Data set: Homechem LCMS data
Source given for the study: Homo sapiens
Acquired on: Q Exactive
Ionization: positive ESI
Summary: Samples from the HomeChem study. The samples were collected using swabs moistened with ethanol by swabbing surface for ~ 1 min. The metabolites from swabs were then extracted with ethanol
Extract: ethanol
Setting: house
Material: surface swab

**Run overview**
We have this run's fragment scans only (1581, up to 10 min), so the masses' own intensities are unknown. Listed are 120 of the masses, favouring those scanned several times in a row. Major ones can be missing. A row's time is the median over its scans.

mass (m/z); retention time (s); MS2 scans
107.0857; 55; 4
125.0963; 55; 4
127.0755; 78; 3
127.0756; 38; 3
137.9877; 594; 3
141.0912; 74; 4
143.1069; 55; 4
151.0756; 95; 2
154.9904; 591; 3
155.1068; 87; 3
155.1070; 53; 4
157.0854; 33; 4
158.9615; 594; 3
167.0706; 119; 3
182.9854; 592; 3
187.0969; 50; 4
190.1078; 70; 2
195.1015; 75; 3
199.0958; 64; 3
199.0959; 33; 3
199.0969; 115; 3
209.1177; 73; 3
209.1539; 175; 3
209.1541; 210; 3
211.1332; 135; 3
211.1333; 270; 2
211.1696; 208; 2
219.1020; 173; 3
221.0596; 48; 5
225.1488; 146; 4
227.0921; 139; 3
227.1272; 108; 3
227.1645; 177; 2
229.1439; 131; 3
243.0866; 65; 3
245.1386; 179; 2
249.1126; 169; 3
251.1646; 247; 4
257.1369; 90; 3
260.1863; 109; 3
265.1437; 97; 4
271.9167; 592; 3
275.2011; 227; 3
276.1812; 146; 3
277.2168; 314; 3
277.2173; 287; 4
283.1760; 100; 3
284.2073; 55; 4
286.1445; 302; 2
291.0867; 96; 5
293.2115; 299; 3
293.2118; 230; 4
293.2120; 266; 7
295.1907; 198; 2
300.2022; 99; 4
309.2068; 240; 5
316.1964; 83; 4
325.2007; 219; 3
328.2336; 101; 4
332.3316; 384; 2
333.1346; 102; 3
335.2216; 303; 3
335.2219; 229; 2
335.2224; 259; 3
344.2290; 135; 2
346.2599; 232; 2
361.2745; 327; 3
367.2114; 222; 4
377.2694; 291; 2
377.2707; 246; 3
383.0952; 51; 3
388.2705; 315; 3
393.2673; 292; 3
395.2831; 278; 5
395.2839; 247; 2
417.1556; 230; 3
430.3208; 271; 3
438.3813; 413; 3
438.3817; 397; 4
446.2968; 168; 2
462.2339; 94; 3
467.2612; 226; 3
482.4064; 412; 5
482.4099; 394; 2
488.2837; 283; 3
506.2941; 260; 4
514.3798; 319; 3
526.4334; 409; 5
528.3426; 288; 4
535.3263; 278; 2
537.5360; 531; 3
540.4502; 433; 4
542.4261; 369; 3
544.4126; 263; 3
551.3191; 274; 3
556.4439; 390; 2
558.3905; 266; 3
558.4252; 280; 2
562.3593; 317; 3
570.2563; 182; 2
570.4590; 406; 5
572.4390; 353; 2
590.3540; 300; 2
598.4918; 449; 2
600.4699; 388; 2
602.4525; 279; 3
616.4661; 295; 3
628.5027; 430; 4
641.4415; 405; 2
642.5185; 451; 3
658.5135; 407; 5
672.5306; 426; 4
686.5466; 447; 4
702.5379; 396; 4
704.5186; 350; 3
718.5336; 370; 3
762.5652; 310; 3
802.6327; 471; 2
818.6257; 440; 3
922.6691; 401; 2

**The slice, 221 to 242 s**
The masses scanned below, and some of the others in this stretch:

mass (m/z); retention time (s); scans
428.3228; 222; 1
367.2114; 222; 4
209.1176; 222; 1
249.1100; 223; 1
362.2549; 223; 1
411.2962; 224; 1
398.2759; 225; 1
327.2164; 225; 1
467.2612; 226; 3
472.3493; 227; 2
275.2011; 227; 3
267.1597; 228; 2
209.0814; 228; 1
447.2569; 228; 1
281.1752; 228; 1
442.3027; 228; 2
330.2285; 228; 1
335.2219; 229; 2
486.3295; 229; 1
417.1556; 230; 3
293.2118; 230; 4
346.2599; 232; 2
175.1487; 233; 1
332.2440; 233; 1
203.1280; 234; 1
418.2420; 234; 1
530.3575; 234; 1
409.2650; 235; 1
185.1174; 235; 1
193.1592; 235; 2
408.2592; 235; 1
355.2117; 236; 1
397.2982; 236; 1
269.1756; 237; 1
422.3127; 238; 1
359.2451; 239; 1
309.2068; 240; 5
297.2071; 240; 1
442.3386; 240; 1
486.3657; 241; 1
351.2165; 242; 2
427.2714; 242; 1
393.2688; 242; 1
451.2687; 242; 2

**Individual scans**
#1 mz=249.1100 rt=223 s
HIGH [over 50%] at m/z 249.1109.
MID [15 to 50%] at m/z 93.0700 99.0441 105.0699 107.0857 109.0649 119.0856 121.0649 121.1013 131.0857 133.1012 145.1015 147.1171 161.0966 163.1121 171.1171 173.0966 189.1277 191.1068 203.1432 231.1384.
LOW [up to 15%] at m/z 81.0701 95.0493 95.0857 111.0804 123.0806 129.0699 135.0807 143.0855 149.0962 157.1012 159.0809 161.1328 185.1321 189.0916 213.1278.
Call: Tentative composition C12H18NaO4+. The call may need more than this one scan.
Assigned peaks:
  81.0701 = C6H9+
  93.0700 = C7H9+
  95.0493 = C6H7O+
  95.0857 = C7H11+
  99.0441 = C5H7O2+
  105.0699 = C8H9+
  107.0857 = C8H11+
  109.0649 = C7H9O+
  111.0804 = C7H11O+
  119.0856 = C9H11+
  121.0649 = C8H9O+
  121.1013 = C9H13+
  123.0806 = C8H11O+
  129.0699 = C10H9+
  131.0857 = C10H11+
  133.1012 = C10H13+
  135.0807 = C9H11O+
  143.0855 = C11H11+
  145.1015 = C11H13+
  147.1171 = C11H15+
  149.0962 = C10H13O+
  157.1012 = C12H13+
  159.0809 = C11H11O+
  161.0966 = C11H13O+
  163.1121 = C11H15O+
  173.0966 = C12H13O+
  189.0916 = C12H13O2+
  191.1068 = C12H15O2+
  249.1109 = precursor

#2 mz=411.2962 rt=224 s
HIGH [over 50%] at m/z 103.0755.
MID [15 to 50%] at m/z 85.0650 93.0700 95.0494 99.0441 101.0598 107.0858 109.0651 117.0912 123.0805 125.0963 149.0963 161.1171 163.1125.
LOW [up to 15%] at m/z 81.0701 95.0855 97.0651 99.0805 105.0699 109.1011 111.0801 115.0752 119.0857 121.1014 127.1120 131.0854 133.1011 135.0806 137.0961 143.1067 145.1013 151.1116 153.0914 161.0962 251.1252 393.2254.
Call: Tentative composition C20H43O8+. Another ion of the same compound would help confirm this.
Assigned peaks:
  81.0701 = C6H9+
  85.0650 = C5H9O+
  93.0700 = C7H9+
  95.0494 = C6H7O+
  95.0855 = C7H11+
  97.0651 = C6H9O+
  99.0441 = C5H7O2+
  99.0805 = C6H11O+
  101.0598 = C5H9O2+
  103.0755 = C5H11O2+
  105.0699 = C8H9+
  107.0858 = C8H11+
  109.0651 = C7H9O+
  109.1011 = C8H13+
  111.0801 = C7H11O+
  115.0752 = C6H11O2+
  117.0912 = C6H13O2+
  119.0857 = C9H11+
  121.1014 = C9H13+
  123.0805 = C8H11O+
  125.0963 = C8H13O+
  127.1120 = C8H15O+
  131.0854 = C10H11+
  133.1011 = C10H13+
  135.0806 = C9H11O+
  137.0961 = C9H13O+
  143.1067 = C8H15O2+
  145.1013 = C11H13+
  149.0963 = C10H13O+
  151.1116 = C10H15O+
  153.0914 = C9H13O2+
  161.0962 = C11H13O+
  161.1171 = C8H17O3+
  163.1125 = C11H15O+

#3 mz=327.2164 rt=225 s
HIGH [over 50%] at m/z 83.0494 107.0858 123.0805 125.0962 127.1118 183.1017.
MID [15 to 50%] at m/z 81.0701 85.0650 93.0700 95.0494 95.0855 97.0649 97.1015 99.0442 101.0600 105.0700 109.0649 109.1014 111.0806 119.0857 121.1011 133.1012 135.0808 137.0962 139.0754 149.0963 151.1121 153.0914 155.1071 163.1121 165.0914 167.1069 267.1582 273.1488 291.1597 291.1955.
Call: C18H31O5+; most likely C18H30O5 as [M+H]+. No structure assigned.
Assigned peaks:
  81.0701 = C6H9+
  83.0494 = C5H7O+
  85.0650 = C5H9O+
  93.0700 = C7H9+
  95.0494 = C6H7O+
  95.0855 = C7H11+
  97.0649 = C6H9O+
  97.1015 = C7H13+
  99.0442 = C5H7O2+
  101.0600 = C5H9O2+
  105.0700 = C8H9+
  107.0858 = C8H11+
  109.0649 = C7H9O+
  109.1014 = C8H13+
  111.0806 = C7H11O+
  119.0857 = C9H11+
  121.1011 = C9H13+
  123.0805 = C8H11O+
  125.0962 = C8H13O+
  127.1118 = C8H15O+
  133.1012 = C10H13+
  135.0808 = C9H11O+
  137.0962 = C9H13O+
  139.0754 = C8H11O2+
  149.0963 = C10H13O+
  151.1121 = C10H15O+
  153.0914 = C9H13O2+
  155.1071 = C9H15O2+
  163.1121 = C11H15O+
  165.0914 = C10H13O2+
  167.1069 = C10H15O2+
  183.1017 = C10H15O3+
  267.1582 = C15H23O4+
  291.1955 = C18H27O3+

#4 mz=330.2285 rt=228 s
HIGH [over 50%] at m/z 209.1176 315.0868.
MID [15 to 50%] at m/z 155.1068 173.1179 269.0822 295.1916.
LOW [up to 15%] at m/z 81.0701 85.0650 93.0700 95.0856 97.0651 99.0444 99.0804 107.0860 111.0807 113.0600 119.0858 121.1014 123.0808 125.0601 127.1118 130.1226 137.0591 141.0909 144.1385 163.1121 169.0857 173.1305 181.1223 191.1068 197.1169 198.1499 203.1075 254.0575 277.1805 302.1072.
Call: C17H32NO5+; most likely C17H28O5 as [M+NH4]+. No structure assigned. Much of the strong signal is not assigned to this ion.

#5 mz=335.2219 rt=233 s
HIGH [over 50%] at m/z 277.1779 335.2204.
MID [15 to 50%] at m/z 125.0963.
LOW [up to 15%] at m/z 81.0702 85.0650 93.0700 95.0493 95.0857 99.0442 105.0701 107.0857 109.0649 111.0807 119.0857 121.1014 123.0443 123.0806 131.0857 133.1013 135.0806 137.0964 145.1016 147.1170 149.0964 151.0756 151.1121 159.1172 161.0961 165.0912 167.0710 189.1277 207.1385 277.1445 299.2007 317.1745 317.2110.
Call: The ion is C20H31O4+. This scan alone may not settle the call.

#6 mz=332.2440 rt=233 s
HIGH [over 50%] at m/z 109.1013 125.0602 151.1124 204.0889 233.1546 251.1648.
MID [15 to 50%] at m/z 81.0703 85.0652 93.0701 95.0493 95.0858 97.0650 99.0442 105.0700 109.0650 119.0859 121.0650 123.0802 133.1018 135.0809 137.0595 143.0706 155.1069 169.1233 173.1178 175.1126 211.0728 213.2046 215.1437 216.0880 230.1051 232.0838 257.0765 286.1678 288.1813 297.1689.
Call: Tentative composition C17H34NO5+. This scan alone may not settle the call.
Assigned peaks:
  81.0703 = C6H9+
  85.0652 = C5H9O+
  93.0701 = C7H9+
  95.0493 = C6H7O+
  95.0858 = C7H11+
  97.0650 = C6H9O+
  99.0442 = C5H7O2+
  105.0700 = C8H9+
  109.0650 = C7H9O+
  109.1013 = C8H13+
  119.0859 = C9H11+
  121.0650 = C8H9O+
  123.0802 = C8H11O+
  125.0602 = C7H9O2+
  133.1018 = C10H13+
  135.0809 = C9H11O+
  137.0595 = C8H9O2+
  143.0706 = C7H11O3+
  151.1124 = C10H15O+
  155.1069 = C9H15O2+
  169.1233 = C10H17O2+
  173.1178 = C9H17O3+
  175.1126 = C12H15O+
  215.1437 = C15H19O+
  233.1546 = C15H21O2+
  251.1648 = C15H23O3+
  288.1813 = C14H26NO5+

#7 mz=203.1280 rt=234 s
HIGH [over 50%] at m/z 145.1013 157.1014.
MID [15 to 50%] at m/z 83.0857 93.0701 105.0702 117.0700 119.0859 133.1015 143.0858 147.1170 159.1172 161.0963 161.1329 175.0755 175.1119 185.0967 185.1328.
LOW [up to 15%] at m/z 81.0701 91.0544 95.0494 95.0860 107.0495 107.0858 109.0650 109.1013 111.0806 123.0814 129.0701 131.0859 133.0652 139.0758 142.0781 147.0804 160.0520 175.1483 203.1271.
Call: Tentative composition C10H19O4+. This scan alone may not settle the call.

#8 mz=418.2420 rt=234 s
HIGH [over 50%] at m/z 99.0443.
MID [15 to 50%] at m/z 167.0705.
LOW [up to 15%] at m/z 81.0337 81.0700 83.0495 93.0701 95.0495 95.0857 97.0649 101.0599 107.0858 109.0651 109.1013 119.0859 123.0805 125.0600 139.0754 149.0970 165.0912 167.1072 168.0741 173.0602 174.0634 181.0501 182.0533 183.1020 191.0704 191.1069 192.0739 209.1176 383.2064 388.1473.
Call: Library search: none. No confident formula. By mass alone: 101.0599 C5H9O2+, 99.0443 C5H7O2+, 83.0495 C5H7O+.

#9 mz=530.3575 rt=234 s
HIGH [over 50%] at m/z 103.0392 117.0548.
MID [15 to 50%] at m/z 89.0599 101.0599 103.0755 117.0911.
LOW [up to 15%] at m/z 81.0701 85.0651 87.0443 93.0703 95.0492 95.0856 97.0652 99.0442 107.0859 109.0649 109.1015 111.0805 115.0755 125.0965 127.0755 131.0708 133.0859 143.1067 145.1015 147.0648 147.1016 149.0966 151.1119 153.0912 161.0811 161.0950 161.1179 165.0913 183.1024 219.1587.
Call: Tentative composition C24H52NO11+. This scan alone may not settle the call.
Assigned peaks:
  81.0701 = C6H9+
  85.0651 = C5H9O+
  87.0443 = C4H7O2+
  89.0599 = C4H9O2+
  93.0703 = C7H9+
  95.0492 = C6H7O+
  95.0856 = C7H11+
  97.0652 = C6H9O+
  99.0442 = C5H7O2+
  101.0599 = C5H9O2+
  103.0392 = C4H7O3+
  103.0755 = C5H11O2+
  107.0859 = C8H11+
  109.0649 = C7H9O+
  115.0755 = C6H11O2+
  117.0548 = C5H9O3+
  117.0911 = C6H13O2+
  125.0965 = C8H13O+
  127.0755 = C7H11O2+
  131.0708 = C6H11O3+
  133.0859 = C6H13O3+
  143.1067 = C8H15O2+
  147.0648 = C6H11O4+
  147.1016 = C7H15O3+
  153.0912 = C9H13O2+
  161.0811 = C7H13O4+
  161.1179 = C8H17O3+
  165.0913 = C10H13O2+
  183.1024 = C10H15O3+
  219.1587 = C11H23O4+

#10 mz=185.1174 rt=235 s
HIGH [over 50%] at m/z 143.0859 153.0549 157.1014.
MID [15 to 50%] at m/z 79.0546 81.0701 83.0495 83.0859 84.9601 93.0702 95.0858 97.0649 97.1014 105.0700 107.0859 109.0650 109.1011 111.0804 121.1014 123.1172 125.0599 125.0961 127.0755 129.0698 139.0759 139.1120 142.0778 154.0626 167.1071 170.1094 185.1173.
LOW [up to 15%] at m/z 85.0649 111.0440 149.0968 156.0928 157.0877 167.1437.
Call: The ion is C10H17O3+. May be an in-source fragment.
Assigned peaks:
  79.0546 = C6H7+
  81.0701 = C6H9+
  83.0495 = C5H7O+
  83.0859 = C6H11+
  85.0649 = C5H9O+
  93.0702 = C7H9+
  95.0858 = C7H11+
  97.0649 = C6H9O+
  97.1014 = C7H13+
  105.0700 = C8H9+
  107.0859 = C8H11+
  109.0650 = C7H9O+
  109.1011 = C8H13+
  111.0440 = C6H7O2+
  111.0804 = C7H11O+
  121.1014 = C9H13+
  123.1172 = C9H15+
  125.0599 = C7H9O2+
  125.0961 = C8H13O+
  127.0755 = C7H11O2+
  139.0759 = C8H11O2+
  139.1120 = C9H15O+
  149.0968 = C10H13O+
  167.1071 = C10H15O2+
  185.1173 = precursor

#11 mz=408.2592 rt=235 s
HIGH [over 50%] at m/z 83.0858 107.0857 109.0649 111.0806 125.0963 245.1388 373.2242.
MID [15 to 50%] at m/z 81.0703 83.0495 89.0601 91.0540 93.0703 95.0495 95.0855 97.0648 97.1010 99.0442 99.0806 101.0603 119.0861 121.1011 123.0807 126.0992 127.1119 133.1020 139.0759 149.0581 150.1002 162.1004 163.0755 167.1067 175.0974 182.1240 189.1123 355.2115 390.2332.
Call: C19H38NO8+; most likely C19H34O8 as [M+NH4]+. No structure assigned. This scan alone may not settle the call.
Assigned peaks:
  81.0703 = C6H9+
  83.0495 = C5H7O+
  83.0858 = C6H11+
  89.0601 = C4H9O2+
  91.0540 = C7H7+
  93.0703 = C7H9+
  95.0495 = C6H7O+
  95.0855 = C7H11+
  97.0648 = C6H9O+
  97.1010 = C7H13+
  99.0442 = C5H7O2+
  99.0806 = C6H11O+
  101.0603 = C5H9O2+
  107.0857 = C8H11+
  109.0649 = C7H9O+
  111.0806 = C7H11O+
  119.0861 = C9H11+
  121.1011 = C9H13+
  123.0807 = C8H11O+
  125.0963 = C8H13O+
  127.1119 = C8H15O+
  133.1020 = C10H13+
  139.0759 = C8H11O2+
  163.0755 = C10H11O2+
  167.1067 = C10H15O2+
  175.0974 = C8H15O4+
  189.1123 = C9H17O4+
  245.1388 = C12H21O5+
  355.2115 = C19H31O6+
  373.2242 = C19H33O7+

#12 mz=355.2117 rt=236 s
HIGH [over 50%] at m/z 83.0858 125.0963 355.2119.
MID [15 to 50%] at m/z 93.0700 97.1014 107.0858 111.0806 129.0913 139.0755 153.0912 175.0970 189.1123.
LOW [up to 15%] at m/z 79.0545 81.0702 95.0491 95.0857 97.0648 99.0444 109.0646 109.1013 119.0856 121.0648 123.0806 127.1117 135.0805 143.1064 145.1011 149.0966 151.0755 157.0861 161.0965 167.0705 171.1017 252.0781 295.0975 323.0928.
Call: Elutes with scan 11, and the two masses fit one molecule, C19H34O8, as [M+NH4]+ there and [M+H-2H2O]+ here. That would make the ion C19H31O6+.
Assigned peaks:
  79.0545 = C6H7+
  81.0702 = C6H9+
  83.0858 = C6H11+
  93.0700 = C7H9+
  95.0491 = C6H7O+
  95.0857 = C7H11+
  97.0648 = C6H9O+
  97.1014 = C7H13+
  99.0444 = C5H7O2+
  107.0858 = C8H11+
  109.0646 = C7H9O+
  109.1013 = C8H13+
  111.0806 = C7H11O+
  119.0856 = C9H11+
  121.0648 = C8H9O+
  123.0806 = C8H11O+
  125.0963 = C8H13O+
  127.1117 = C8H15O+
  129.0913 = C7H13O2+
  135.0805 = C9H11O+
  139.0755 = C8H11O2+
  143.1064 = C8H15O2+
  145.1011 = C11H13+
  149.0966 = C10H13O+
  151.0755 = C9H11O2+
  153.0912 = C9H13O2+
  157.0861 = C8H13O3+
  161.0965 = C11H13O+
  167.0705 = C9H11O3+
  171.1017 = C9H15O3+
  175.0970 = C8H15O4+
  189.1123 = C9H17O4+
  355.2119 = precursor

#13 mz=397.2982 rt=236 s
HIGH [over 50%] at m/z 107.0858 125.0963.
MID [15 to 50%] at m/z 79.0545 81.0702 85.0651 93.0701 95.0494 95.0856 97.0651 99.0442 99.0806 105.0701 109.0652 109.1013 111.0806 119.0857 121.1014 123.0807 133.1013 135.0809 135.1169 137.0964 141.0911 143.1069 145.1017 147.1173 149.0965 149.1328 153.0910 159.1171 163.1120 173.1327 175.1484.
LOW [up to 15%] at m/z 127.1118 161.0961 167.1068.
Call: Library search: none. Formula candidates: C22H42N2O2P+, score 0.08. By mass alone: 173.1327 C13H17+, 163.1120 C11H15O+, 159.1171 C12H15+, 149.1328 C11H17+, 149.0965 C10H13O+, 147.1173 C11H15+, 145.1017 C11H13+, 143.1069 C8H15O2+, 141.0911 C8H13O2+, 137.0964 C9H13O+, 135.1169 C10H15+, 135.0809 C9H11O+, 133.1013 C10H13+, 125.0963 C8H13O+, 123.0807 C8H11O+, 121.1014 C9H13+, 119.0857 C9H11+, 111.0806 C7H11O+, 109.1013 C8H13+, 109.0652 C7H9O+, 107.0858 C8H11+, 105.0701 C8H9+, 99.0806 C6H11O+, 99.0442 C5H7O2+, 97.0651 C6H9O+, 95.0856 C7H11+, 95.0494 C6H7O+, 93.0701 C7H9+, 85.0651 C5H9O+, 81.0702 C6H9+, 79.0545 C6H7+.

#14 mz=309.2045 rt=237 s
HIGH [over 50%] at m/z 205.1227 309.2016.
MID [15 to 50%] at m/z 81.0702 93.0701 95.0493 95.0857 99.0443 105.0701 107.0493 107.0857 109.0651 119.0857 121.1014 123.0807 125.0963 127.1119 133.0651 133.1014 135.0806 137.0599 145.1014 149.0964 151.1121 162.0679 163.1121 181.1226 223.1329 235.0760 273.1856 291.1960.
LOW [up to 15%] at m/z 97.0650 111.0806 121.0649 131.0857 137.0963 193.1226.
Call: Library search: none. No confident formula. By mass alone: 163.1121 C11H15O+, 151.1121 C10H15O+, 149.0964 C10H13O+, 145.1014 C11H13+, 137.0963 C9H13O+, 135.0806 C9H11O+, 133.1014 C10H13+, 131.0857 C10H11+, 127.1119 C8H15O+, 125.0963 C8H13O+, 123.0807 C8H11O+, 121.1014 C9H13+, 121.0649 C8H9O+, 119.0857 C9H11+, 111.0806 C7H11O+, 109.0651 C7H9O+, 107.0857 C8H11+, 107.0493 C7H7O+, 105.0701 C8H9+, 99.0443 C5H7O2+, 97.0650 C6H9O+, 95.0857 C7H11+, 95.0493 C6H7O+, 93.0701 C7H9+, 81.0702 C6H9+.

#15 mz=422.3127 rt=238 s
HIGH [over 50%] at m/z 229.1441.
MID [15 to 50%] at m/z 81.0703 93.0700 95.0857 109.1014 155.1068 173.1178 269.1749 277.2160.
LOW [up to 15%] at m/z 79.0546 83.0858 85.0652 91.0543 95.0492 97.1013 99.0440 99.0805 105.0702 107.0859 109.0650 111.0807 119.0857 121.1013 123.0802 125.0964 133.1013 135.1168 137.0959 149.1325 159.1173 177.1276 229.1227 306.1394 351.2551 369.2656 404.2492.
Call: A weak lead: MG 18:1;O3, C21H40O7, [M+NH4]+.
Assigned peaks:
  79.0546 = C6H7+
  81.0703 = C6H9+
  83.0858 = C6H11+
  85.0652 = C5H9O+
  91.0543 = C7H7+
  93.0700 = C7H9+
  95.0492 = C6H7O+
  95.0857 = C7H11+
  97.1013 = C7H13+
  99.0440 = C5H7O2+
  99.0805 = C6H11O+
  105.0702 = C8H9+
  107.0859 = C8H11+
  109.0650 = C7H9O+
  109.1014 = C8H13+
  111.0807 = C7H11O+
  119.0857 = C9H11+
  121.1013 = C9H13+
  123.0802 = C8H11O+
  125.0964 = C8H13O+
  133.1013 = C10H13+
  135.1168 = C10H15+
  137.0959 = C9H13O+
  149.1325 = C11H17+
  155.1068 = C9H15O2+
  159.1173 = C12H15+
  173.1178 = C9H17O3+
  177.1276 = C12H17O+
  229.1227 = C15H17O2+
  229.1441 = C12H21O4+
  277.2160 = C18H29O2+
  351.2551 = C21H35O4+
  369.2656 = C21H37O5+

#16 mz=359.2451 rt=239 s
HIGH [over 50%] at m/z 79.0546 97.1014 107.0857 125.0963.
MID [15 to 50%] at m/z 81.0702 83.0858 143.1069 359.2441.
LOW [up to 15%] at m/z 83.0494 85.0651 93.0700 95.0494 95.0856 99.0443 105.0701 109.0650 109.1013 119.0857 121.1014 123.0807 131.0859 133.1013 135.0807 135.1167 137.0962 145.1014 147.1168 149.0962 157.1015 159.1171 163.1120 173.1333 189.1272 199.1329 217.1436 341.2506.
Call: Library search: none. Formula candidates: C19H35O6+, score 0.36. By mass alone: 149.0962 C10H13O+, 147.1168 C11H15+, 145.1014 C11H13+, 143.1069 C8H15O2+, 135.0807 C9H11O+, 133.1013 C10H13+, 125.0963 C8H13O+, 123.0807 C8H11O+, 121.1014 C9H13+, 119.0857 C9H11+, 109.1013 C8H13+, 109.0650 C7H9O+, 107.0857 C8H11+, 105.0701 C8H9+, 97.1014 C7H13+, 95.0856 C7H11+, 93.0700 C7H9+, 83.0858 C6H11+, 83.0494 C5H7O+, 81.0702 C6H9+, 79.0546 C6H7+.

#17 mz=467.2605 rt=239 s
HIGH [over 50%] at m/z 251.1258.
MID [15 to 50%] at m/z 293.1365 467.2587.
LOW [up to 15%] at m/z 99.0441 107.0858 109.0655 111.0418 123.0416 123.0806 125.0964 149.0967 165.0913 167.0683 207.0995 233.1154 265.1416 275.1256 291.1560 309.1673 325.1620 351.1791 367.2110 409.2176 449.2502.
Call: Tentative composition C23H40NaO8+. This scan alone may not settle the call.
Assigned peaks:
  167.0683 = C7H12NaO3+
  207.0995 = C10H16NaO3+
  233.1154 = C12H18NaO3+
  251.1258 = C12H20NaO4+
  265.1416 = C13H22NaO4+
  291.1560 = C15H24NaO4+
  293.1365 = C14H22NaO5+
  309.1673 = C15H26NaO5+
  351.1791 = C17H28NaO6+
  467.2587 = precursor

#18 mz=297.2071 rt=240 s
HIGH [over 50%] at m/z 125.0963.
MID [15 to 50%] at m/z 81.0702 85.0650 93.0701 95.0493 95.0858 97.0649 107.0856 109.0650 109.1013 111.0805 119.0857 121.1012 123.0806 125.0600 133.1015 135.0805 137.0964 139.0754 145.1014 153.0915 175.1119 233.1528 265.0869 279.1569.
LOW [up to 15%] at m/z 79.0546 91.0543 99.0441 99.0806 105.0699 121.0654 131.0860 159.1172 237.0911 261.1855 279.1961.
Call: Tentative composition C17H29O4+.
Assigned peaks:
  79.0546 = C6H7+
  81.0702 = C6H9+
  85.0650 = C5H9O+
  91.0543 = C7H7+
  93.0701 = C7H9+
  95.0493 = C6H7O+
  95.0858 = C7H11+
  97.0649 = C6H9O+
  99.0441 = C5H7O2+
  99.0806 = C6H11O+
  105.0699 = C8H9+
  107.0856 = C8H11+
  109.0650 = C7H9O+
  109.1013 = C8H13+
  111.0805 = C7H11O+
  119.0857 = C9H11+
  121.0654 = C8H9O+
  121.1012 = C9H13+
  123.0806 = C8H11O+
  125.0600 = C7H9O2+
  125.0963 = C8H13O+
  131.0860 = C10H11+
  133.1015 = C10H13+
  135.0805 = C9H11O+
  137.0964 = C9H13O+
  139.0754 = C8H11O2+
  145.1014 = C11H13+
  153.0915 = C9H13O2+
  159.1172 = C12H15+
  261.1855 = C17H25O2+
  279.1961 = C17H27O3+

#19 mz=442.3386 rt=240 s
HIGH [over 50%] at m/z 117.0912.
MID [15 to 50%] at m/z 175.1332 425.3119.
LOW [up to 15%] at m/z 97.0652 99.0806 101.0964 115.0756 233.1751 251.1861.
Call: [M+NH4]+ of C21H44O8, probably PPG (7), CC(O)COC(C)COC(C)COC(C)COC(C)COC(C)COC(C)CO. Class: Organooxygen compounds.
Chance of each structure for C21H44O8 [M+NH4]+:
  PPG (7), CC(O)COC(C)COC(C)COC(C)COC(C)COC(C)COC(C)CO: 76%
  CC(O)COCC(C)OCC(C)OCC(C)OCC(C)OCC(C)OCC(C)O: 4%
  other: 20%
Assigned peaks:
  99.0806 = C6H11O+
  115.0756 = C6H11O2+
  117.0912 = C6H13O2+
  175.1332 = C9H19O3+
  233.1751 = C12H25O4+
  251.1861 = C12H27O5+
  425.3119 = C21H45O8+

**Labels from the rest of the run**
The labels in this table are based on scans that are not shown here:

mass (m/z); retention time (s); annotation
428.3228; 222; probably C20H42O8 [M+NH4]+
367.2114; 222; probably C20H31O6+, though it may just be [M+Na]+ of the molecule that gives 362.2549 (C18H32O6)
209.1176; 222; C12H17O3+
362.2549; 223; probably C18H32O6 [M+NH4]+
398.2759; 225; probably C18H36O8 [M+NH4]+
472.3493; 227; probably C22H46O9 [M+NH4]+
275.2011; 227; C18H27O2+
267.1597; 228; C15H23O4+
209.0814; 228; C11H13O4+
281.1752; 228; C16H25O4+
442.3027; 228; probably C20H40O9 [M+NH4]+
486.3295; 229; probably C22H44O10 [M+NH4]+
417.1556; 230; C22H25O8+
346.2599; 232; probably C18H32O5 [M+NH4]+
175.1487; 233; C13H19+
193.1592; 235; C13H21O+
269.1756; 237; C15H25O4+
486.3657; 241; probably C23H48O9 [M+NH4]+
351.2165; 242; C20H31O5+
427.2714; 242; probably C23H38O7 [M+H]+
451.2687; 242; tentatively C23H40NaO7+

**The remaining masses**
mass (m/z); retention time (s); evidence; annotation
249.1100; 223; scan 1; tentatively C12H18NaO4+
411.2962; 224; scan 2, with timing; probably [M+H]+ of the molecule that gives 428.3228 (C20H42O8)
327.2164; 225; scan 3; probably C18H30O5 [M+H]+
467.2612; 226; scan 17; tentatively C23H40NaO8+
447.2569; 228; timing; probably [M+Na]+ of the molecule that gives 442.3027 (C20H40O9)
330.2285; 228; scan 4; probably C17H28O5 [M+NH4]+ (the spectrum may be mixed)
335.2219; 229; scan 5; probably C20H31O4+
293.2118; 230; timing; probably [M+H-2H2O]+ of the molecule that gives 346.2599 (C18H32O5)
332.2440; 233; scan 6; tentatively C17H34NO5+
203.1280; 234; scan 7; tentatively C10H19O4+
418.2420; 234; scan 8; unassigned
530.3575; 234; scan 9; tentatively C24H52NO11+
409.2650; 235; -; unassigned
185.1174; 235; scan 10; C10H17O3+
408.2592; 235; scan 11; probably C19H34O8 [M+NH4]+
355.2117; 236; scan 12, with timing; probably [M+H-2H2O]+ of the molecule that gives 408.2592 (C19H34O8)
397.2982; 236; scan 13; unassigned
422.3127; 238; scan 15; tentatively MG 18:1;O3, C21H40O7 [M+NH4]+
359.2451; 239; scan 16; unassigned
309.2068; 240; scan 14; unassigned
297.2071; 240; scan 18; tentatively C17H29O4+
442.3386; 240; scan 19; likely PPG (7), C21H44O8 [M+NH4]+, usually a lab contaminant
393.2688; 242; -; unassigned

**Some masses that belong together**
- At 222 s, 2 masses probably come from one molecule, C20H42O8: 428.3228 [M+NH4]+ and 411.2962 [M+H]+.
- At 228 s, 2 masses probably come from one molecule, C20H40O9: 442.3027 [M+NH4]+ and 447.2569 [M+Na]+.
- At 232 s, 2 masses probably come from one molecule, C18H32O5: 346.2599 [M+NH4]+ and 293.2118 [M+H-2H2O]+.
- At 235 s, 2 masses probably come from one molecule, C19H34O8: 408.2592 [M+NH4]+ and 355.2117 [M+H-2H2O]+.